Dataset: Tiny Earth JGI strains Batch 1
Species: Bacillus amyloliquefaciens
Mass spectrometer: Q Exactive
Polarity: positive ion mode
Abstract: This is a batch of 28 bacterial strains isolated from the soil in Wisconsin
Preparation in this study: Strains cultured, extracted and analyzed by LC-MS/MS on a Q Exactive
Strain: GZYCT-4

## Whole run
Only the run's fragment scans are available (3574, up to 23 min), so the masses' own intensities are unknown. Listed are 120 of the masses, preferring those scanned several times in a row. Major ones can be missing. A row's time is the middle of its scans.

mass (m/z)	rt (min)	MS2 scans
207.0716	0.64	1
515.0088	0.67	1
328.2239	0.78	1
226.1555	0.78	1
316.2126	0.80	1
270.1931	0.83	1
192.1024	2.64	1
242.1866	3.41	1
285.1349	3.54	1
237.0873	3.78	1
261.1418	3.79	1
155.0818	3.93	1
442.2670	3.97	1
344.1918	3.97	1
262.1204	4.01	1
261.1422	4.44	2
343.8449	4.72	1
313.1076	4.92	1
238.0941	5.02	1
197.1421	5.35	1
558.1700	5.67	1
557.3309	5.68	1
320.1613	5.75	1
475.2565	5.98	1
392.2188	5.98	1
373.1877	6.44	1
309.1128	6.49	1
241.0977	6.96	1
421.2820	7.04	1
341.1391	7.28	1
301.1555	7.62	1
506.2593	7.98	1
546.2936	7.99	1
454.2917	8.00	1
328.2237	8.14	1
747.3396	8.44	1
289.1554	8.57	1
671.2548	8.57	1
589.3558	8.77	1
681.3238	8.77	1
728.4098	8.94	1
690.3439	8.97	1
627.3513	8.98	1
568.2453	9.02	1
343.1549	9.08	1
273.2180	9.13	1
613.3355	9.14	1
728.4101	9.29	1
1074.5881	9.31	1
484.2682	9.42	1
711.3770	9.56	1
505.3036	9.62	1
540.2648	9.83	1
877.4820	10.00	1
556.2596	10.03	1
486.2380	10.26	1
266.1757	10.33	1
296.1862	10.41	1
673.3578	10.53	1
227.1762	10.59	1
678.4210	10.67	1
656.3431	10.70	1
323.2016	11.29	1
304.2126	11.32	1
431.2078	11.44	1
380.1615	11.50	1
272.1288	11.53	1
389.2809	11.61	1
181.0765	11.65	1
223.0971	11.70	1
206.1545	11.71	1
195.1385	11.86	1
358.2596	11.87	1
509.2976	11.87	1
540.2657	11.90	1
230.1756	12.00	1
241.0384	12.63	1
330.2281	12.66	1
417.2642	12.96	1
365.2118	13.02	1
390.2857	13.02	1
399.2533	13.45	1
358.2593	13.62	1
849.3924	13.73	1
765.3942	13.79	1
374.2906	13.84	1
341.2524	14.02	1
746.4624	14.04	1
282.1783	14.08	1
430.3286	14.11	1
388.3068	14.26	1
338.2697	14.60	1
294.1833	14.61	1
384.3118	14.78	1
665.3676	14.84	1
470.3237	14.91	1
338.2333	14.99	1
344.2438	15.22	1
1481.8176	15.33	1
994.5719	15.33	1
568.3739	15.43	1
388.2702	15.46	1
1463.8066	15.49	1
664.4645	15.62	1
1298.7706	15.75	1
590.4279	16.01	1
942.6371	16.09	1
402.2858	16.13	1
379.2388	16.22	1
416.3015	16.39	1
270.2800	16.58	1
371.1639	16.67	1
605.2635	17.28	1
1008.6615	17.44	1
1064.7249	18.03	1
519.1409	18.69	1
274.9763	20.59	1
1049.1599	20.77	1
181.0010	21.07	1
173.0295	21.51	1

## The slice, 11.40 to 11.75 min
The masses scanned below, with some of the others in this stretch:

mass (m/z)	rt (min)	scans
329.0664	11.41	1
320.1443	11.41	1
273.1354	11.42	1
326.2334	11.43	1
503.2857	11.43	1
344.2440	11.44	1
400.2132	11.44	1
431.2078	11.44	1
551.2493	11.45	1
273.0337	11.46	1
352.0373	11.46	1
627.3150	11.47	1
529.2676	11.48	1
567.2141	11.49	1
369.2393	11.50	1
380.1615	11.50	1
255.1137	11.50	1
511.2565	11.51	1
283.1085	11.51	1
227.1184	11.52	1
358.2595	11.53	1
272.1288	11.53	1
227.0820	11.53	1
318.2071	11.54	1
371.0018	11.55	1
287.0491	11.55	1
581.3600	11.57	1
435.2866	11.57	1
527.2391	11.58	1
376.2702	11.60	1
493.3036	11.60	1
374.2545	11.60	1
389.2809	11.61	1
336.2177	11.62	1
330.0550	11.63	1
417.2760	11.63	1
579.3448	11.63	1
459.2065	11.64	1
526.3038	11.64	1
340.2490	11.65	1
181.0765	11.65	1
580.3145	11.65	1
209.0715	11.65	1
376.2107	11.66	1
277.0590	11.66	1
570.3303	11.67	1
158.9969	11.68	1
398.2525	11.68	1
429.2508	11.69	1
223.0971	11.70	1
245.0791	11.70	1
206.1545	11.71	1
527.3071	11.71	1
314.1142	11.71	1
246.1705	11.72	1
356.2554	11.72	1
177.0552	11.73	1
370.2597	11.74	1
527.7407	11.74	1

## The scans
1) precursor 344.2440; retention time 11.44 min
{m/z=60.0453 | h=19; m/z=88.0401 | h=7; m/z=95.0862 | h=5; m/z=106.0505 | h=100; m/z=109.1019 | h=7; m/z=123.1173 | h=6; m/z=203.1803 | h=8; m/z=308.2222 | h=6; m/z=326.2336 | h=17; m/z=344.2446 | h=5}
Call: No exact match. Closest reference: 3-hydroxyundecanoyl serine, CCCCCCCCC(O)CC(=O)NC(CO)C(=O)O ([M+H]+ 290.1962), shifted by +54.0470 (+C4H6). So [M+H]+ of C18H33NO5. Treat the relationship as a lead only.
Annotated peaks: 60.0453 C2H6NO+; 88.0401 C3H6NO2+; 95.0862 C7H11+; 106.0505 C3H8NO3+; 109.1019 C8H13+; 123.1173 C9H15+; 203.1803 C15H23+; 326.2336 C18H32NO4+; 344.2446 precursor

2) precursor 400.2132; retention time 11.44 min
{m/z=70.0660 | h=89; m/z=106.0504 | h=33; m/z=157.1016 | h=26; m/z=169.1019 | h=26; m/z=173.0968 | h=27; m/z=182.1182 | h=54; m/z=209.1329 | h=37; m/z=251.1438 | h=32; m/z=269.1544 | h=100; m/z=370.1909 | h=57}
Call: Low-mass fragments fit 169.1019 C13H13+, 157.1016 C12H13+, 106.0504 C3H8NO3+.

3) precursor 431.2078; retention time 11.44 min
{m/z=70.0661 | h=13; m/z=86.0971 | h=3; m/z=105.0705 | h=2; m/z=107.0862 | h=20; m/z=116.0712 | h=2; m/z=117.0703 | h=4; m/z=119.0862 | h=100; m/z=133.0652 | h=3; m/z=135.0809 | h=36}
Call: Low-mass fragments fit 135.0809 C9H11O+, 119.0862 C9H11+, 107.0862 C8H11+.

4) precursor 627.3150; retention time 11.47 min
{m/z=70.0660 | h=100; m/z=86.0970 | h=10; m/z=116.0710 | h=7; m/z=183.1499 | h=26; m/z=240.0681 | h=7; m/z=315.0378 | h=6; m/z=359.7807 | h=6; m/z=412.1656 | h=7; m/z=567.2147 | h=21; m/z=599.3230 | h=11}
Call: Low-mass fragments fit 116.0710 C5H10NO2+, 86.0970 C5H12N+.

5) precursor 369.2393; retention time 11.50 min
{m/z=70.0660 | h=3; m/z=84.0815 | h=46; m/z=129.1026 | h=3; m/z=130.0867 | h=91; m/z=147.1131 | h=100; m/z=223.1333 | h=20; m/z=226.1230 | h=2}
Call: Ion C19H33N2O5+, likely [M+H]+ of C19H32N2O5; structure open. Estimated probability 0.86. Class: Carboxylic acids and derivatives.
Annotated peaks: 84.0815 C5H10N+; 130.0867 C6H12NO2+; 147.1131 C6H15N2O2+; 223.1333 C13H19O3+

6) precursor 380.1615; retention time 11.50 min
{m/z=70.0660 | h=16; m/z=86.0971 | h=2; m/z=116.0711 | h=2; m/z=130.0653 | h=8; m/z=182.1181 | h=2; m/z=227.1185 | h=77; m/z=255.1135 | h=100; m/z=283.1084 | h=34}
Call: Ion C21H22N3O4+, likely [M+H]+ of C21H21N3O4; structure open. Estimated probability 0.97.
Annotated peaks: 70.0660 C4H8N+; 130.0653 C9H8N+; 227.1185 C14H15N2O+; 255.1135 C15H15N2O2+; 283.1084 C16H15N2O3+

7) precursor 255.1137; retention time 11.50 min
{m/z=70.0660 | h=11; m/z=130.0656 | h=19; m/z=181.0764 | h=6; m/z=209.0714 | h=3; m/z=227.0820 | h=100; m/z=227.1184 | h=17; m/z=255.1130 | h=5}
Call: Precursor ion composition C15H15N2O2+; no structure assigned.
Annotated peaks: 70.0660 C4H8N+; 130.0656 C9H8N+; 181.0764 C12H9N2+; 227.0820 C13H11N2O2+; 227.1184 C14H15N2O+; 255.1130 precursor

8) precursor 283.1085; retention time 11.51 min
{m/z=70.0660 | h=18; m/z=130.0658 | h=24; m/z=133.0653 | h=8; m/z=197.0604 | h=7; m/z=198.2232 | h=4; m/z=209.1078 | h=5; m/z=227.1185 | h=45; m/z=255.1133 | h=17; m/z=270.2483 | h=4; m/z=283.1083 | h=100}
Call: Mass differences fit CO to 255.1133, C2H2O3 to 209.1078. Low-mass fragments fit 130.0658 C9H8N+. Often a marker: 130.0658 (indole methylene); isomers are possible.

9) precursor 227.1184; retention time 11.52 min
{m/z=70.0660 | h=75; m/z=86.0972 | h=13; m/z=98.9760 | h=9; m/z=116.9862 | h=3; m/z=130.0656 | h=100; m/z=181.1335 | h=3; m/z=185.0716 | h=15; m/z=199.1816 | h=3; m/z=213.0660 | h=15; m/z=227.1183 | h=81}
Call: Composition C14H15N2O+; not identified further. Estimated probability 0.99. Class: Indoles and derivatives.
Annotated peaks: 70.0660 C4H8N+; 130.0656 C9H8N+; 185.0716 C11H9N2O+; 227.1183 precursor

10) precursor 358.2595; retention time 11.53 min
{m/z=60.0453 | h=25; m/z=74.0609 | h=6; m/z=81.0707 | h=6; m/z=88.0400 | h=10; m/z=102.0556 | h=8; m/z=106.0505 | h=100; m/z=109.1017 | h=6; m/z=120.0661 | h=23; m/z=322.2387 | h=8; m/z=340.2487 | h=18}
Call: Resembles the [M+H]+ spectrum of 3-hydroxylauroyl serine (CCCCCCCCCC(O)CC(=O)NC(CO)C(=O)O, m/z 304.2118); the precursor differs by +C4H6. So [M+H]+ of C19H35NO5. The link is tentative.
Annotated peaks: 60.0453 C2H6NO+; 81.0707 C6H9+; 88.0400 C3H6NO2+; 106.0505 C3H8NO3+; 109.1017 C8H13+; 322.2387 C19H32NO3+; 340.2487 C19H34NO4+

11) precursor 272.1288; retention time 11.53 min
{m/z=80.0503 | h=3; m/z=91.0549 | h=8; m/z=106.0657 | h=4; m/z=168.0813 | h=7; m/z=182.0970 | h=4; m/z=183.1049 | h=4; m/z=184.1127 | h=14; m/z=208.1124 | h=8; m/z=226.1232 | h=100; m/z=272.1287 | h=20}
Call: Ion C16H18NO3+, likely [M+H]+ of C16H17NO3; structure open. Estimated probability 0.98.
Annotated peaks: 91.0549 C7H7+; 106.0657 C7H8N+; 168.0813 C12H10N+; 182.0970 C13H12N+; 184.1127 C13H14N+; 208.1124 C15H14N+; 226.1232 C15H16NO+; 272.1287 precursor

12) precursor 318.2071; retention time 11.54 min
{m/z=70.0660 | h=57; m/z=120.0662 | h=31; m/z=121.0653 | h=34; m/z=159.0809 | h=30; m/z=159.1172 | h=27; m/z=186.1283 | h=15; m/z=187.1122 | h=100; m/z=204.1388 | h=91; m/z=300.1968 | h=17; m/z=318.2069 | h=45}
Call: Composition C19H28NO3+; not identified further. Estimated probability 1.00.
Annotated peaks: 70.0660 C4H8N+; 120.0662 C4H10NO3+; 121.0653 C8H9O+; 159.0809 C11H11O+; 159.1172 C12H15+; 186.1283 C13H16N+; 187.1122 C13H15O+; 204.1388 C13H18NO+; 300.1968 C19H26NO2+; 318.2069 precursor

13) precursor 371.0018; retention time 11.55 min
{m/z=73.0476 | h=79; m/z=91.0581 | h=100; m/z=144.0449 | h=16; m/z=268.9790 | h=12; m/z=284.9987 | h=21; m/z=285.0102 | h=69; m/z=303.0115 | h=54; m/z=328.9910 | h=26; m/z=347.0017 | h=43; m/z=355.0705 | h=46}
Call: Mass differences fit C2H2O to 328.9910.

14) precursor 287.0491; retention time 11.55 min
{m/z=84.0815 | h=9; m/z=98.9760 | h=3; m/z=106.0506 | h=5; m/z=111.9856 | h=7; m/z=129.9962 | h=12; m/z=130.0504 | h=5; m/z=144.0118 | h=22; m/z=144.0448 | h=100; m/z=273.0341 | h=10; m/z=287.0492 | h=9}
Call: Composition C14H11N2O3S+; not identified further. Estimated probability 1.00. Class: Indoles and derivatives.
Annotated peaks: 111.9856 C4H2NOS+; 129.9962 C4H4NO2S+; 144.0118 C5H6NO2S+; 144.0448 C9H6NO+; 273.0341 C13H9N2O3S+; 287.0492 precursor

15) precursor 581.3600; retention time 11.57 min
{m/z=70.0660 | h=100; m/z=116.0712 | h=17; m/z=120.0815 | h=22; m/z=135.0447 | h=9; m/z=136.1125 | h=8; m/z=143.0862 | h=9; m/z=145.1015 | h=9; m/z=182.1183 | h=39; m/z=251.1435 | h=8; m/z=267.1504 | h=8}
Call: Ion formula probably C34H49N2O6+. Estimated probability 0.60.
Annotated peaks: 70.0660 C4H8N+; 116.0712 C5H10NO2+; 120.0815 C8H10N+; 135.0447 C8H7O2+; 136.1125 C9H14N+; 143.0862 C11H11+; 145.1015 C11H13+; 182.1183 C10H16NO2+; 251.1435 C18H19O+; 267.1504 C17H19N2O+

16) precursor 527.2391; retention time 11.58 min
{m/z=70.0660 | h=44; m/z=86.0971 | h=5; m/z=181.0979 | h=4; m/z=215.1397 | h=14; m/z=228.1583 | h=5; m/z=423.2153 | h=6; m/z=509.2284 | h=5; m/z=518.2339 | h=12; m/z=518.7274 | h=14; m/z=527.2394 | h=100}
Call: Mass differences fit H2O to 509.2284. Low-mass fragments fit 86.0971 C5H12N+.

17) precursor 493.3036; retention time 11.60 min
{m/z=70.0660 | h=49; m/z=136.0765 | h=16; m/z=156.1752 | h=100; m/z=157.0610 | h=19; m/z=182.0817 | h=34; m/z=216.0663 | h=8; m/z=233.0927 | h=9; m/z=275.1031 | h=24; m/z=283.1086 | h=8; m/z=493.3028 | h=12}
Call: Low-mass fragments fit 157.0610 C6H9N2O3+, 156.1752 C10H22N+, 136.0765 C8H10NO+. Often a marker: 136.0765 (tyrosine immonium); isomers are possible.

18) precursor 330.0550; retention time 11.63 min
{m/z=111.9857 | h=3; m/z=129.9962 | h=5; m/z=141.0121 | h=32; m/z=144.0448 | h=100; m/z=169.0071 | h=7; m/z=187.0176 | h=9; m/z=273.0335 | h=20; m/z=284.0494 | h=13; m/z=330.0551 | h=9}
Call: [M+H]+ of C15H11N3O4S, probably Indolokine A3, O=C(O)CNC(=O)c1csc(C(=O)c2c[nH]c3ccccc23)n1. Estimated probability 0.79.
Annotated peaks: 129.9962 C4H4NO2S+; 141.0121 C5H5N2OS+; 144.0448 C9H6NO+ (*C(=O)c1c[nH]c2ccccc12); 169.0071 C6H5N2O2S+; 273.0335 C13H9N2O3S+; 284.0494 C14H10N3O2S+; 330.0551 precursor
Possible structures for C15H11N3O4S [M+H]+ (probability): Indolokine A3, O=C(O)CNC(=O)c1csc(C(=O)c2c[nH]c3ccccc23)n1 0.79; something else 0.21

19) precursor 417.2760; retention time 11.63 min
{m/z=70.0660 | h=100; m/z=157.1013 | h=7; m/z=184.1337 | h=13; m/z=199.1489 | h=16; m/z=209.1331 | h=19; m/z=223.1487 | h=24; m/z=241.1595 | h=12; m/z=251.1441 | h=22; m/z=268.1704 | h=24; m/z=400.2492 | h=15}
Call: Ion formula probably C24H37N2O4+. This ion alone may not settle the call. Estimated probability 0.76.
Annotated peaks: 70.0660 C4H8N+; 157.1013 C12H13+; 184.1337 C10H18NO2+; 199.1489 C15H19+; 209.1331 C16H17+; 223.1487 C17H19+; 241.1595 C17H21O+; 268.1704 C18H22NO+; 400.2492 C24H34NO4+

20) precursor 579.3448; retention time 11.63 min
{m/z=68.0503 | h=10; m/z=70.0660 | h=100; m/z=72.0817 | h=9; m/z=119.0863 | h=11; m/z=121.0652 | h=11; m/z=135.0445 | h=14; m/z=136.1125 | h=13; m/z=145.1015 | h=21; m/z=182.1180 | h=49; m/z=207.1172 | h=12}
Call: Ion formula probably C34H47N2O6+. This scan alone may not settle the call. Estimated probability 0.78.
Annotated peaks: 68.0503 C4H6N+; 70.0660 C4H8N+; 72.0817 C4H10N+; 119.0863 C9H11+; 121.0652 C8H9O+; 135.0445 C8H7O2+; 136.1125 C9H14N+; 145.1015 C11H13+; 182.1180 C10H16NO2+; 207.1172 C16H15+

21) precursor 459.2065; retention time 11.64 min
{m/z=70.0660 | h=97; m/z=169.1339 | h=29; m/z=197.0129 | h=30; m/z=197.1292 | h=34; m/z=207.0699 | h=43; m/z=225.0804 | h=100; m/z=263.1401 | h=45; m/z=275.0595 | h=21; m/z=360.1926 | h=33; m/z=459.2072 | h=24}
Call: Low-mass fragments fit 169.1339 C9H17N2O+.

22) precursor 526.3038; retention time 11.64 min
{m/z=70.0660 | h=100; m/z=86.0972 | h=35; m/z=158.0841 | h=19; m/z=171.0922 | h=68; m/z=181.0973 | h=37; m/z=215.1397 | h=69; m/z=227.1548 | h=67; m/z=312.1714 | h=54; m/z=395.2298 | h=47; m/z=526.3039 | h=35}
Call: Ion formula probably C28H40N5O5+. Estimated probability 0.66.
Annotated peaks: 70.0660 C4H8N+; 86.0972 C5H12N+; 158.0841 C10H10N2+•; 171.0922 C11H11N2+; 181.0973 C9H13N2O2+; 215.1397 C10H19N2O3+; 227.1548 C15H19N2+; 312.1714 C18H22N3O2+; 395.2298 C19H31N4O5+; 526.3039 precursor
Possible structures for C28H39N5O5 [M+H]+ (probability): CC(C)CC1NC(C(=O)NCC(=O)N2CCCC2C(=O)NC(C(=O)O)C(C)C)Cc2c[nH]c3cccc1c23 (in silico) 0.11; something else 0.89

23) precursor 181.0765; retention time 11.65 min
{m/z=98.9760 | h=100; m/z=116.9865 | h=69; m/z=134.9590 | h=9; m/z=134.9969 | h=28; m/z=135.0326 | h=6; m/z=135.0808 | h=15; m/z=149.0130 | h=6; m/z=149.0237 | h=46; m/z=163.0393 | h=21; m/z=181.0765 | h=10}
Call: Ion formula probably C12H9N2+. This ion alone may not settle the call. Much of the strong signal is not assigned to this ion.

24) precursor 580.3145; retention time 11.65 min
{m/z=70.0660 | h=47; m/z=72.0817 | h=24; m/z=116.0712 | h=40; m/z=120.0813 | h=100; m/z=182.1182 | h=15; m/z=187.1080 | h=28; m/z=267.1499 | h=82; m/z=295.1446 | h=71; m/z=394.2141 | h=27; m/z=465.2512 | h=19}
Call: [M+H]+ of C31H41N5O6; probably CC(NC(=O)C(NC(=O)C(Cc1ccccc1)NC(=O)C(N)Cc1ccccc1)C(C)C)C(=O)N1CCCC1C(=O)O or a near isomer. Estimated probability 0.74.
Annotated peaks: 70.0660 C4H8N+; 72.0817 C4H10N+; 116.0712 C5H10NO2+; 120.0813 C8H10N+; 182.1182 C10H16NO2+; 187.1080 C8H15N2O3+; 267.1499 C17H19N2O+; 295.1446 C18H19N2O2+; 394.2141 C23H28N3O3+; 465.2512 C26H33N4O4+

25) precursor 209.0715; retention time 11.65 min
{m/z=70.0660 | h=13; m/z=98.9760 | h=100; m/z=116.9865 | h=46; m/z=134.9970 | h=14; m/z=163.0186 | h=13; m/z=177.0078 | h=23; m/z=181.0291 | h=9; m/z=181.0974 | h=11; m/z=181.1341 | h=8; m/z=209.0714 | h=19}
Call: Composition C13H9N2O+; not identified further. This ion alone may not settle the call. Much of the strong signal is not assigned to this ion.

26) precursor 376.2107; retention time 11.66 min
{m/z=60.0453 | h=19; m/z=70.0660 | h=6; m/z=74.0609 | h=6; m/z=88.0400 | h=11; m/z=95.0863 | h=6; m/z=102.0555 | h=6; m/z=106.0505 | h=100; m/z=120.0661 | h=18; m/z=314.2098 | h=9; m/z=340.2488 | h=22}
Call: Low-mass fragments fit 120.0661 C4H10NO3+, 106.0505 C3H8NO3+, 102.0555 C4H8NO2+, 95.0863 C7H11+, 88.0400 C3H6NO2+.

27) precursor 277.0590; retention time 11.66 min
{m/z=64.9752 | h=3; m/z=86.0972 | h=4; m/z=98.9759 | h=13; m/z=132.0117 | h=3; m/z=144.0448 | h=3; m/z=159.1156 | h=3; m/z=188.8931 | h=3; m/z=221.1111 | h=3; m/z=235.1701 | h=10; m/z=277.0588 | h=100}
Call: Composition C14H10N2NaO3+; not identified further. This ion alone may not settle the call.

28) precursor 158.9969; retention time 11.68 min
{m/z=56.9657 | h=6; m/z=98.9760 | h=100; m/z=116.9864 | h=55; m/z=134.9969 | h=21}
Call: Likely inorganic or metal-containing ion. Estimated probability 0.80.

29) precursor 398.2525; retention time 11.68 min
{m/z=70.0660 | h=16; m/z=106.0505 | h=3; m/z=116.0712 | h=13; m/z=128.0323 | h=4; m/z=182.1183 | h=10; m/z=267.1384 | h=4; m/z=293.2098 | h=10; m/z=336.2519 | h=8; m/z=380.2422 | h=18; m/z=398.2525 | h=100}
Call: Ion C19H37NNaO6+, likely [M+Na]+ of C19H37NO6; structure open. This ion alone may not settle the call. Estimated probability 0.93.
Annotated peaks: 70.0660 C4H8N+; 106.0505 C3H8NO3+; 116.0712 C5H10NO2+; 128.0323 C3H7NNaO3+; 182.1183 C10H16NO2+; 293.2098 C16H30NaO3+; 336.2519 C18H35NNaO3+; 380.2422 C19H35NNaO5+; 398.2525 precursor

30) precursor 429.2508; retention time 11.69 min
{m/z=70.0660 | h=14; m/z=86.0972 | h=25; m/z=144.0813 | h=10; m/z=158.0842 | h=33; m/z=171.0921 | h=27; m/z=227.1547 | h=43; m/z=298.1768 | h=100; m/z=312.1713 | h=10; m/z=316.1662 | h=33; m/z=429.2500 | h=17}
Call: Ion formula probably C23H33N4O4+. Estimated probability 0.64.
Annotated peaks: 70.0660 C4H8N+; 86.0972 C5H12N+; 144.0813 C10H10N+; 158.0842 C10H10N2+•; 171.0921 C11H11N2+; 227.1547 C15H19N2+; 298.1768 C14H24N3O4+; 312.1713 C18H22N3O2+; 316.1662 C17H22N3O3+; 429.2500 precursor

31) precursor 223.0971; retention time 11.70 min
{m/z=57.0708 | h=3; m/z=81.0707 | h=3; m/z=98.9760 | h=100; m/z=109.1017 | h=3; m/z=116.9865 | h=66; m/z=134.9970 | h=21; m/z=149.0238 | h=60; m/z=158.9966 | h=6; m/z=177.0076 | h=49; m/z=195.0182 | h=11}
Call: Ion C12H15O4+, likely [M+H]+ of C12H14O4; structure open. Much of the strong signal is not assigned to this ion.

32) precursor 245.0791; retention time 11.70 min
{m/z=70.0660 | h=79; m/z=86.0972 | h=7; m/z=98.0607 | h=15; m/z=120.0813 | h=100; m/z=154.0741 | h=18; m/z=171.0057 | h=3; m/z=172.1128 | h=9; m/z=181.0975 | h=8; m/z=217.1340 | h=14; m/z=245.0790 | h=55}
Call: Appears at about the same time as scan 31, and together they fit one molecule, C12H14O4, as [M+H]+ there and [M+Na]+ here. Without that clue: Low-mass fragments fit 98.0607 C5H8NO+, 86.0972 C5H12N+.

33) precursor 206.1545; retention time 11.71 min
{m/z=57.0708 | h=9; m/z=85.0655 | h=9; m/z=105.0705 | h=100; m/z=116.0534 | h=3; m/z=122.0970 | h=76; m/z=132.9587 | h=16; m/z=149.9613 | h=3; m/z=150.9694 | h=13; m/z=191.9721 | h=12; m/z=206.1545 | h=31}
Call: Ion C13H20NO+, likely [M+H]+ of C13H19NO; structure open. Estimated probability 0.97.
Annotated peaks: 57.0708 C4H9+; 85.0655 C5H9O+; 105.0705 C8H9+; 122.0970 C8H12N+; 206.1545 precursor
Possible structures for C13H19NO [M+H]+ (probability): N-(2-phenylethyl)pentanamide, CCCCC(=O)NCCc1ccccc1 0.19; 3-methyl-n-(2-phenylethyl)butanamide, CC(C)CC(=O)NCCc1ccccc1 0.19; 2-Methylbutyric acid 2-phenylethylamide, CCC(C)C(=O)NCCc1ccccc1 0.03; something else 0.59

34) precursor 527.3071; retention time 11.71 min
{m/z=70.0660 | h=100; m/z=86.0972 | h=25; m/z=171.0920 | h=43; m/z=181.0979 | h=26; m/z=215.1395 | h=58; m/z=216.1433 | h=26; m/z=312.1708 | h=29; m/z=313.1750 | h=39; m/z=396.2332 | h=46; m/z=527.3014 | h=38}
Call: Low-mass fragments fit 171.0920 C11H11N2+, 86.0972 C5H12N+. Often a marker: 86.0972 (leucine or isoleucine immonium); isomers are possible.

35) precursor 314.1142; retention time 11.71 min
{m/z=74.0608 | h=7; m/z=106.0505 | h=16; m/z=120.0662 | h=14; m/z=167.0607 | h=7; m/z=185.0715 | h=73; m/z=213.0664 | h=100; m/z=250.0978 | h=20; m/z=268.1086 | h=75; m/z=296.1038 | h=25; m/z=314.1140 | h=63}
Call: [M+H]+ of C16H15N3O4; best candidate, uncertain: CC(O)C(NC(=O)c1cc2c(cn1)[nH]c1ccccc12)C(=O)O. Estimated probability 0.63.
Annotated peaks: 74.0608 C3H8NO+; 106.0505 C3H8NO3+; 120.0662 C4H10NO3+; 167.0607 C11H7N2+; 185.0715 C11H9N2O+; 213.0664 C12H9N2O2+; 250.0978 C15H12N3O+; 268.1086 C15H14N3O2+; 296.1038 C16H14N3O3+; 314.1140 precursor
Possible structures for C16H15N3O4 [M+H]+ (probability): CC(O)C(NC(=O)c1cc2c(cn1)[nH]c1ccccc12)C(=O)O 0.63; something else 0.37

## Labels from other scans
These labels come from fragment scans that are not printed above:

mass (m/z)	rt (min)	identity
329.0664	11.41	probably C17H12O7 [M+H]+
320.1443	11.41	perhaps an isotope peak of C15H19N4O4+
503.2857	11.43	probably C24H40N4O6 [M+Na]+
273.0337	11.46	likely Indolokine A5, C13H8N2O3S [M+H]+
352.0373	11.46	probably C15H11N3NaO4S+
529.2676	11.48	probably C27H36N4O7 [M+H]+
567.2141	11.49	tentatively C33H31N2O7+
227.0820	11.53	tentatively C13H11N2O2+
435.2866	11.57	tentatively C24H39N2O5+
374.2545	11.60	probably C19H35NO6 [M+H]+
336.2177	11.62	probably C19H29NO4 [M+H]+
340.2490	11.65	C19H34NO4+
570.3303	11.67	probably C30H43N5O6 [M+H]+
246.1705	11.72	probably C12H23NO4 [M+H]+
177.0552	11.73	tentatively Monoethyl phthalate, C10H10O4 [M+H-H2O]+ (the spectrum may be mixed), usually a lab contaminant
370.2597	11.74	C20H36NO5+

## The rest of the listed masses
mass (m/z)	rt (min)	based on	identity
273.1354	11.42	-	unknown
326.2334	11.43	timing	probably [M+H-H2O]+ of the molecule that gives 344.2440 (C18H33NO5)
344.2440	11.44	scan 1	probably C18H33NO5 [M+H]+
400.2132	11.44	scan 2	unknown
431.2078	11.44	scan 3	unknown
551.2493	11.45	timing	probably [M+Na]+ of the molecule that gives 529.2676 (C27H36N4O7)
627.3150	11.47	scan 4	unknown
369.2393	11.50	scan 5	probably C19H32N2O5 [M+H]+
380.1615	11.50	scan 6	probably C21H21N3O4 [M+H]+
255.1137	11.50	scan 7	C15H15N2O2+
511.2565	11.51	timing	probably [M+H-H2O]+ of the molecule that gives 529.2676 (C27H36N4O7)
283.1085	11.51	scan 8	unknown
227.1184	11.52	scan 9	C14H15N2O+
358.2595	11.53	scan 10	probably C19H35NO5 [M+H]+
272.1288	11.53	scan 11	probably C16H17NO3 [M+H]+
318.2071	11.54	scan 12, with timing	probably [M+H-H2O]+ of the molecule that gives 336.2177 (C19H29NO4)
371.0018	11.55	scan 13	unknown
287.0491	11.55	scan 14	C14H11N2O3S+
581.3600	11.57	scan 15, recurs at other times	tentatively C34H49N2O6+ (perhaps background, or a peak's tail)
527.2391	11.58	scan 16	unknown
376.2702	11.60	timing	probably [M+H]+ of the molecule that gives 398.2525 (C19H37NO6)
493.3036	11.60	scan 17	unknown
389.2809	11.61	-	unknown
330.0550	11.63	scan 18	likely Indolokine A3, C15H11N3O4S [M+H]+
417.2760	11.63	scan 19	tentatively C24H37N2O4+
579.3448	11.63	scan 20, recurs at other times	tentatively C34H47N2O6+ (perhaps background, or a peak's tail)
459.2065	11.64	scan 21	unknown
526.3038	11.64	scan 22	tentatively C28H40N5O5+
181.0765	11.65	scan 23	tentatively C12H9N2+ (the spectrum may be mixed)
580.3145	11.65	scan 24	likely CC(NC(=O)C(NC(=O)C(Cc1ccccc1)NC(=O)C(N)Cc1ccccc1)C(C)C)C(=O)N1CCCC1C(=O)O or an isomer, C31H41N5O6 [M+H]+
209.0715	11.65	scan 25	probably C13H9N2O+ (the spectrum may be mixed)
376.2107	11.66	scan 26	unknown
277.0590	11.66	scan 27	probably C14H10N2NaO3+
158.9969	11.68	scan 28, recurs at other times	probably an inorganic or metal-containing ion (perhaps background, or a peak's tail)
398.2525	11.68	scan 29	probably C19H37NO6 [M+Na]+
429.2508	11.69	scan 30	tentatively C23H33N4O4+
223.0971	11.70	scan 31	probably C12H14O4 [M+H]+ (the spectrum may be mixed)
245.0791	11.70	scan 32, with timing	probably [M+Na]+ of the molecule that gives 223.0971 (C12H14O4)
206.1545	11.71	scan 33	probably C13H19NO [M+H]+
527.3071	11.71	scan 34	unknown
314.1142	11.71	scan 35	tentatively CC(O)C(NC(=O)c1cc2c(cn1)[nH]c1ccccc12)C(=O)O, C16H15N3O4 [M+H]+
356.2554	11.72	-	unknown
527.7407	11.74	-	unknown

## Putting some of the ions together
- At 11.44 min, 2 masses probably come from one molecule, C18H33NO5: 344.2440 [M+H]+ and 326.2334 [M+H-H2O]+.
- At 11.48 min, 3 masses probably come from one molecule, C27H36N4O7: 529.2676 [M+H]+, 551.2493 [M+Na]+ and 511.2565 [M+H-H2O]+.
- At 11.62 min, 2 masses probably come from one molecule, C19H29NO4: 336.2177 [M+H]+ and 318.2071 [M+H-H2O]+.
- At 11.68 min, 2 masses probably come from one molecule, C19H37NO6: 398.2525 [M+Na]+ and 376.2702 [M+H]+.
- At 11.70 min, 2 masses probably come from one molecule, C12H14O4: 223.0971 [M+H]+ and 245.0791 [M+Na]+.